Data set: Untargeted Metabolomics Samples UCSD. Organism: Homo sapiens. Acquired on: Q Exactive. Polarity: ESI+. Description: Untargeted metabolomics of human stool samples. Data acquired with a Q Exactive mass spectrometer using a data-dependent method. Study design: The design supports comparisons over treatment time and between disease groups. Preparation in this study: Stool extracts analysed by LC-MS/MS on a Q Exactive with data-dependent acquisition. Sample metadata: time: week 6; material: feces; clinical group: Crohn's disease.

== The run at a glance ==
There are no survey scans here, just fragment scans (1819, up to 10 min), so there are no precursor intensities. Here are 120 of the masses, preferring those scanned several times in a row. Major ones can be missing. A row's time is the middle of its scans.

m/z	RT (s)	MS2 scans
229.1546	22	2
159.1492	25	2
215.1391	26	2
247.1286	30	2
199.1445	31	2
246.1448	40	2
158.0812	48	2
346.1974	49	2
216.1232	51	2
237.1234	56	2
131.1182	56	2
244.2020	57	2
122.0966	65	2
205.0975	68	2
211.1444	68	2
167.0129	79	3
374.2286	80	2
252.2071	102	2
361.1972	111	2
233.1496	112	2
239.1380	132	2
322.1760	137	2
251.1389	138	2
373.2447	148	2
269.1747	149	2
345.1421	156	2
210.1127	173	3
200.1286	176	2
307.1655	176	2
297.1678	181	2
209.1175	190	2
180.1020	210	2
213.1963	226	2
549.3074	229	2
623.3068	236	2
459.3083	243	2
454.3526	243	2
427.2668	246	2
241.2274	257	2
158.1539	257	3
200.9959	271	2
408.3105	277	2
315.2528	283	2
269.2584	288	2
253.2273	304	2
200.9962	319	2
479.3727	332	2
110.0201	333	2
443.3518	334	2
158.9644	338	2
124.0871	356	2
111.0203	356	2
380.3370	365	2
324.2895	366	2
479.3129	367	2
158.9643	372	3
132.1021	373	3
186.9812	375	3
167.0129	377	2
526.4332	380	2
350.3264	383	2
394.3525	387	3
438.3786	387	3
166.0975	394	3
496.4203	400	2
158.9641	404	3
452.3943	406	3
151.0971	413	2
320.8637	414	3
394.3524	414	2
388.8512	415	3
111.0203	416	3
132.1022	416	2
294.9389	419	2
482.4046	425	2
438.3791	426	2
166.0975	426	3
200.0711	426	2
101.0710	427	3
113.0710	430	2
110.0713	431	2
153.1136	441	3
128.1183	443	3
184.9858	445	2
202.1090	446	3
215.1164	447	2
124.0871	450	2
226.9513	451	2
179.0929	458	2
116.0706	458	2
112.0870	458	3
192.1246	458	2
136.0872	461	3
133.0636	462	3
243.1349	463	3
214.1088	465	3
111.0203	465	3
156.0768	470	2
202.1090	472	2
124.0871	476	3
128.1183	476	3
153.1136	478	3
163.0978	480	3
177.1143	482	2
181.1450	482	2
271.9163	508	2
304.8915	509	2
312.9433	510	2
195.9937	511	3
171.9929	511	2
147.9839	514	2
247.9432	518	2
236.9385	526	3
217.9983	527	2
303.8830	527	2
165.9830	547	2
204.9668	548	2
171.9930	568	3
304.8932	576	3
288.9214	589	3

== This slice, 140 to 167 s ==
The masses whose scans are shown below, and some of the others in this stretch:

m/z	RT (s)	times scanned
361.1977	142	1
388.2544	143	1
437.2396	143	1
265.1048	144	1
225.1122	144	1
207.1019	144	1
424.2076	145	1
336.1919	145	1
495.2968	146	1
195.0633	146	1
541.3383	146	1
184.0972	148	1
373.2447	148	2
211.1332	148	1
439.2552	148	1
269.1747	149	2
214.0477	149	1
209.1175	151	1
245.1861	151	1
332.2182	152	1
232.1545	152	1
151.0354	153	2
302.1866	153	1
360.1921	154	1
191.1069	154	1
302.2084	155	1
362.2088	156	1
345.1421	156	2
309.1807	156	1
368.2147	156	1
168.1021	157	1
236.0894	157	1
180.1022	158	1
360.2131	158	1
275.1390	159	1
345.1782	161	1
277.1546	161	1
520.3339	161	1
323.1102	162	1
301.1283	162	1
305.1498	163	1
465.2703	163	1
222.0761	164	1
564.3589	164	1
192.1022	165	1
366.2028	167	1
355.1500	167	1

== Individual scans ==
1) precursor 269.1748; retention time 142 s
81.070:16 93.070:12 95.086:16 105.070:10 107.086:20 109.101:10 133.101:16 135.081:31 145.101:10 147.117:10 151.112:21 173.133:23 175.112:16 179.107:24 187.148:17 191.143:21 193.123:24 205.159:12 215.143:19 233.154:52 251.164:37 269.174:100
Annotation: Ion formula C15H25O4+; adduct and structure open.

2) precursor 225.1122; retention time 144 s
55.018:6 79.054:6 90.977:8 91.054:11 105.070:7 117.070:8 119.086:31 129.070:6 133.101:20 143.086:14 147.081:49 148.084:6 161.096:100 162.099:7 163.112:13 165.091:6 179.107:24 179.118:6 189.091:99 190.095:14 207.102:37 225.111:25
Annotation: Fragment formulas: 189.091 C12H13O2+, 161.096 C11H13O+. Ion C12H17O4+, likely [M+H]+ of C12H16O4; structure open.

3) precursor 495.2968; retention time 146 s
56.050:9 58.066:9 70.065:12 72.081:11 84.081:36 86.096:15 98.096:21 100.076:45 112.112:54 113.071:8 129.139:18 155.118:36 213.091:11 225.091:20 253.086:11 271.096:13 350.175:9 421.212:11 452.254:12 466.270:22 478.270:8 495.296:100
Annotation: Fragment formulas: 155.118 C8H15N2O+, 112.112 C7H14N+, 100.076 C5H10NO+, 84.081 C5H10N+. Ion C28H39N4O4+, likely [M+H]+ of C28H38N4O4; structure open.
Chance of each structure for C28H38N4O4 [M+H]+: O=C1CC2NCCCNCCCCN(CCCN1)C(=O)CCc1ccc(O)c(c1)Oc1ccc2cc1 (in silico) (13%); O=C1CC(c2ccc(O)cc2)NCCCNCCCCN(C(=O)C=Cc2ccc(O)cc2)CCCN1 (3%); other (84%)

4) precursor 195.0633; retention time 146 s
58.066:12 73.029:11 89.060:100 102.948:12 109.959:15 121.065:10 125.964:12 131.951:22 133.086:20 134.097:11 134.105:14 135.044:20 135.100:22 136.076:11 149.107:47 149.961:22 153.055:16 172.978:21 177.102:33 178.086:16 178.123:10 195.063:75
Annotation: Tentative composition C8H12NaO4+. This spectrum alone may not be enough to confirm it.

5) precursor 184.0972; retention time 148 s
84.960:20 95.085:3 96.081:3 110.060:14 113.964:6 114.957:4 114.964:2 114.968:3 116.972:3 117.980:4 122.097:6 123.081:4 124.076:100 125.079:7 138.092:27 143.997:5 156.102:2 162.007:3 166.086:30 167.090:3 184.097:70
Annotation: Assigned ions: 166.086 C9H12NO2+, 138.092 C8H12NO+, 124.076 C7H10NO+, 110.060 C6H8NO+. Ion C9H14NO3+, likely [M+H]+ of C9H13NO3; structure open.
Chance of each structure for C9H13NO3 [M+H]+: CC1(C)OC(=O)C2C(=O)NCCC21 (7%); O=C(O)CC12CCCN1C(=O)CC2 (in silico) (4%); other (89%)

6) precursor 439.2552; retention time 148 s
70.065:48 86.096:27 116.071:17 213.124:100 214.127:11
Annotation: Peaks explained: 213.124 C10H17N2O3+, 116.071 C5H10NO2+, 86.096 C5H12N+, 70.065 C4H8N+. Ion C21H35N4O6+, likely [M+H]+ of C21H34N4O6; structure open. Likely class: Polypeptides.

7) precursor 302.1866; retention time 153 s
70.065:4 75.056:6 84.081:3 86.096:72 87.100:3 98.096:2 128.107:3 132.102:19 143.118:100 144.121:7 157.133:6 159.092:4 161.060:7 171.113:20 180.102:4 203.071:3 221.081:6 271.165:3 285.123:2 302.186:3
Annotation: Peaks explained: 171.113 C8H15N2O2+, 143.118 C7H15N2O+, 86.096 C5H12N+. Ion C17H24N3O2+, likely [M+H]+ of C17H23N3O2; structure open.

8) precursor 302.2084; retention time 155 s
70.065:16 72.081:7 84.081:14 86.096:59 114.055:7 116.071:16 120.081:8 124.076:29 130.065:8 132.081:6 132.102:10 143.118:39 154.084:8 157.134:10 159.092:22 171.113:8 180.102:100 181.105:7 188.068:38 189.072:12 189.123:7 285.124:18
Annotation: Ion C14H28N3O4+, likely [M+H]+ of C14H27N3O4; structure open. A better scan would help confirm this.
Chance of each structure for C14H27N3O4 [M+H]+: Gly-Ile-Ile, CCC(C)C(NC(=O)C(NC(=O)CN)C(C)CC)C(=O)O (11%); other (89%)

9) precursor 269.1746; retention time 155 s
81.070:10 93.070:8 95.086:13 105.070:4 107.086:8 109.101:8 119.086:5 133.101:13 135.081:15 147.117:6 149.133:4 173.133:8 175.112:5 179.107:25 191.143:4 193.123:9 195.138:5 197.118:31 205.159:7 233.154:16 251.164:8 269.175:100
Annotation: Assigned ions: 233.154 C15H21O2+, 197.118 C11H17O3+, 179.107 C11H15O2+. Ion C15H25O4+, likely [M+H]+ of C15H24O4; structure open.

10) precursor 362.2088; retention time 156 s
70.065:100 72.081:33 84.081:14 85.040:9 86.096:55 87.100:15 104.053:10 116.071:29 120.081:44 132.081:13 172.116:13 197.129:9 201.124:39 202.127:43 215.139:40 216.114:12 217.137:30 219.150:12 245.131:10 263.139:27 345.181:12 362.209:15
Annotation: Fragment formulas: 120.081 C8H10N+, 86.096 C5H12N+, 70.065 C4H8N+. Ion C19H28N3O4+, likely [M+H]+ of C19H27N3O4; structure open.
Chance of each structure for C19H27N3O4 [M+H]+: Pro-Phe-Val, CC(C)C(NC(=O)C(Cc1ccccc1)NC(=O)C1CCCN1)C(=O)O (9%); Phe-Pro-Val, CC(C)C(NC(=O)C1CCCN1C(=O)C(N)Cc1ccccc1)C(=O)O (3%); other (88%)

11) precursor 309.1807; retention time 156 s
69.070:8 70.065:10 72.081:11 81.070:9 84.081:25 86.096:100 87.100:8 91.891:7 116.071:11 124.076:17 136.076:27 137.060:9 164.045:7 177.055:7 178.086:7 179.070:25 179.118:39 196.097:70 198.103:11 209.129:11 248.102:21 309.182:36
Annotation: Fragment formulas: 196.097 C10H14NO3+, 86.096 C5H12N+. Ion C16H25N2O4+, likely [M+H]+ of C16H24N2O4; structure open. Likely class: Carboxylic acids and derivatives.

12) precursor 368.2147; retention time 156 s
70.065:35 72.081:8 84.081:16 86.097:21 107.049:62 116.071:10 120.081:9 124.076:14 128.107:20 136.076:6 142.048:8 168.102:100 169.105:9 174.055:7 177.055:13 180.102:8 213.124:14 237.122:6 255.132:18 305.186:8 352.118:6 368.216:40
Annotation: Tentative composition C16H31N3NaO5+. A better scan would help confirm this.

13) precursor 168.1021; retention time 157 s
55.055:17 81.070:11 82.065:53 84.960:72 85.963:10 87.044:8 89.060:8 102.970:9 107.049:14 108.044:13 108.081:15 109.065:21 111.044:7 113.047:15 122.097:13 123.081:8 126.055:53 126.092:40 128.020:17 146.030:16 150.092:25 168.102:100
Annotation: Peaks explained: 126.055 C6H8NO2+, 82.065 C5H8N+. Ion formula C9H14NO2+; adduct and structure open.

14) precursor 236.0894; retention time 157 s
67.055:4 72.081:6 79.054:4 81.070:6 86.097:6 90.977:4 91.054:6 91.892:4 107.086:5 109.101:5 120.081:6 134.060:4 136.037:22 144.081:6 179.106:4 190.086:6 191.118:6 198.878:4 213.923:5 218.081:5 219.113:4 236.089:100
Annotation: Fragment formulas: 144.081 C10H10N+, 136.037 C5H7NNaO2+, 91.054 C7H7+, 86.097 C5H12N+, 81.070 C6H9+, 72.081 C4H10N+. Tentative composition C10H15NNaO4+. Likely class: Carboxylic acids and derivatives.
Chance of each structure for C10H15NO4 [M+Na]+: kainic acid, C=C(C)C1CNC(C(=O)O)C1CC(=O)O (26%); other (74%)

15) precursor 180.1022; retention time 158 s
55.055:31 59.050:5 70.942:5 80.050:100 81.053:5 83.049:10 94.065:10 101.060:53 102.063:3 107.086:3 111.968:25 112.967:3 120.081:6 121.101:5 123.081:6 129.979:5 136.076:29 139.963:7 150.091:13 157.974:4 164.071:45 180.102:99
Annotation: Fragments: 164.071 C9H10NO2+, 101.060 C5H9O2+, 80.050 C5H6N+. Tentative composition C10H14NO2+.
Chance of each structure for C10H14NO2 [M]+: carboxybutylpyridinium, O=C(O)CCCC[n+]1ccccc1 (20%); other (80%)

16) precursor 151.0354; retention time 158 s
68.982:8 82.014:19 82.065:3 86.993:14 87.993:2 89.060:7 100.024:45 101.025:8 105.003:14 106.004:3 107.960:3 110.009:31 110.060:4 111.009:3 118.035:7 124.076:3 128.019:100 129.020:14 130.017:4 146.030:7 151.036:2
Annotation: Probably not a sample metabolite as such: magnesium adduct ion, MgC5H7N2O2+.

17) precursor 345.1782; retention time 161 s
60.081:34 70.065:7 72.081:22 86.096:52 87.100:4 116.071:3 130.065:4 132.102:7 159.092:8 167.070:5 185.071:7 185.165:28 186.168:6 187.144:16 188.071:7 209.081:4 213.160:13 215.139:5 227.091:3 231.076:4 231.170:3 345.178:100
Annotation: Tentative composition C14H25N4O6+. May be an in-source fragment.

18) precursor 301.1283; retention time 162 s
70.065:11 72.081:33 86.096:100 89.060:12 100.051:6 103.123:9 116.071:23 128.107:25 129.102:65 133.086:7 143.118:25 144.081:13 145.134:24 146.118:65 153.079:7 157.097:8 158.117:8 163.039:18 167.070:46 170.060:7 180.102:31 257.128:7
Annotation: Fragments with one fitting formula: 146.118 C7H16NO2+, 129.102 C6H13N2O+, 128.107 C7H14NO+, 86.096 C5H12N+, 72.081 C4H10N+. Often a marker: 86.096 (leucine or isoleucine immonium); isomers are possible.

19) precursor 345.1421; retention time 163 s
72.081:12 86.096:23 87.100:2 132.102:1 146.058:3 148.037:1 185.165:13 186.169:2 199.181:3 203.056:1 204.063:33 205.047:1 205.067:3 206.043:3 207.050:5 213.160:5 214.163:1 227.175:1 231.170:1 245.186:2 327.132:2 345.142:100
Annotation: Ion formula C16H22N2NaO5+; adduct and structure open. This ion alone may not settle the call.

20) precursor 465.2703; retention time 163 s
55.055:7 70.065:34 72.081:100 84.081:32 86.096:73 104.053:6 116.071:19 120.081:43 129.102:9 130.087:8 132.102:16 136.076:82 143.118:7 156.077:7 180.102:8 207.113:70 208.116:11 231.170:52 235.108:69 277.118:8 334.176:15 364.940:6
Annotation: Assigned product ions: 235.108 C12H15N2O3+, 231.170 C11H23N2O3+, 207.113 C11H15N2O2+, 136.076 C8H10NO+, 86.096 C5H12N+, 72.081 C4H10N+. Ion C23H37N4O6+, likely [M+H]+ of C23H36N4O6; structure open.

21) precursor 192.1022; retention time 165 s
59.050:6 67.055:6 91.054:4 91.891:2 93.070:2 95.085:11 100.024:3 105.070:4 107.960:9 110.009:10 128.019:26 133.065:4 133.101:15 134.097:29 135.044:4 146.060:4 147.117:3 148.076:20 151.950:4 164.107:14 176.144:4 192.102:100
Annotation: Peaks explained: 164.107 C10H14NO+, 148.076 C9H10NO+, 134.097 C9H12N+, 133.101 C10H13+, 95.085 C7H11+, 59.050 C3H7O+. Ion formula C11H14NO2+; adduct and structure open.

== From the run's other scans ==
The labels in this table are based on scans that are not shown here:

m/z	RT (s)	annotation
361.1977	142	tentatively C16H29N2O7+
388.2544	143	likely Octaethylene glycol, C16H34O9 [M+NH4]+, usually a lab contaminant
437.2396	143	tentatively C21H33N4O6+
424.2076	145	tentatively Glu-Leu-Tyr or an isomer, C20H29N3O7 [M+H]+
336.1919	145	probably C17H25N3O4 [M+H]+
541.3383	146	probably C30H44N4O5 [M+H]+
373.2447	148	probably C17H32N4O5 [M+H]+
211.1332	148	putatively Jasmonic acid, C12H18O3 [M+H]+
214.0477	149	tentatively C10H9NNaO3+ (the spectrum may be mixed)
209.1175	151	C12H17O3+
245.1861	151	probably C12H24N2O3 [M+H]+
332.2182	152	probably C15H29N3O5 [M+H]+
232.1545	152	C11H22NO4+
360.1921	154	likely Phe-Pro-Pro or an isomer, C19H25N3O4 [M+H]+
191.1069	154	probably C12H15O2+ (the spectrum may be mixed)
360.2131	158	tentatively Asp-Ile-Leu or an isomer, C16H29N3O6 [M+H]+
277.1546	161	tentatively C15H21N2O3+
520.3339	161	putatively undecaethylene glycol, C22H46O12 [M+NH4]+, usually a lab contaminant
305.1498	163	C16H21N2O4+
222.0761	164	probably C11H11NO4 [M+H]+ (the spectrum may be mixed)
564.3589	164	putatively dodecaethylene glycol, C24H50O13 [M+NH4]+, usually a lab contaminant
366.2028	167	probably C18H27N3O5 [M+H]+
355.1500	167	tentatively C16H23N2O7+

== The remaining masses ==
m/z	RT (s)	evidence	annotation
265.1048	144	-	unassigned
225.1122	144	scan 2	probably C12H16O4 [M+H]+
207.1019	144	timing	probably [M+H-H2O]+ of the molecule that gives 225.1122 (C12H16O4)
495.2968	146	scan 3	probably C28H38N4O4 [M+H]+
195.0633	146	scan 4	tentatively C8H12NaO4+
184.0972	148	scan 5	probably C9H13NO3 [M+H]+
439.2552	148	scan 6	probably C21H34N4O6 [M+H]+
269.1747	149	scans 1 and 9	probably C15H24O4 [M+H]+
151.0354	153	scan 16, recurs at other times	probably a magnesium adduct ion (perhaps background, or a peak's tail)
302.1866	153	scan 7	probably C17H23N3O2 [M+H]+
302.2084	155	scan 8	probably C14H27N3O4 [M+H]+
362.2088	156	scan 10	probably C19H27N3O4 [M+H]+
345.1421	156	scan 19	probably C16H22N2NaO5+
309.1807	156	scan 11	probably C16H24N2O4 [M+H]+
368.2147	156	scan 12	tentatively C16H31N3NaO5+
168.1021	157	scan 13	C9H14NO2+
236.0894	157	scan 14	tentatively C10H15NNaO4+
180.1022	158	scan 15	tentatively C10H14NO2+
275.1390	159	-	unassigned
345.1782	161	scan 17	tentatively C14H25N4O6+
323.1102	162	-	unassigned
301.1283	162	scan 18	unassigned
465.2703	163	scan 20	probably C23H36N4O6 [M+H]+
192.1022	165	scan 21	C11H14NO2+

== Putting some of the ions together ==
- At 144 s, 2 masses probably come from one molecule, C12H16O4: 225.1122 [M+H]+ and 207.1019 [M+H-H2O]+.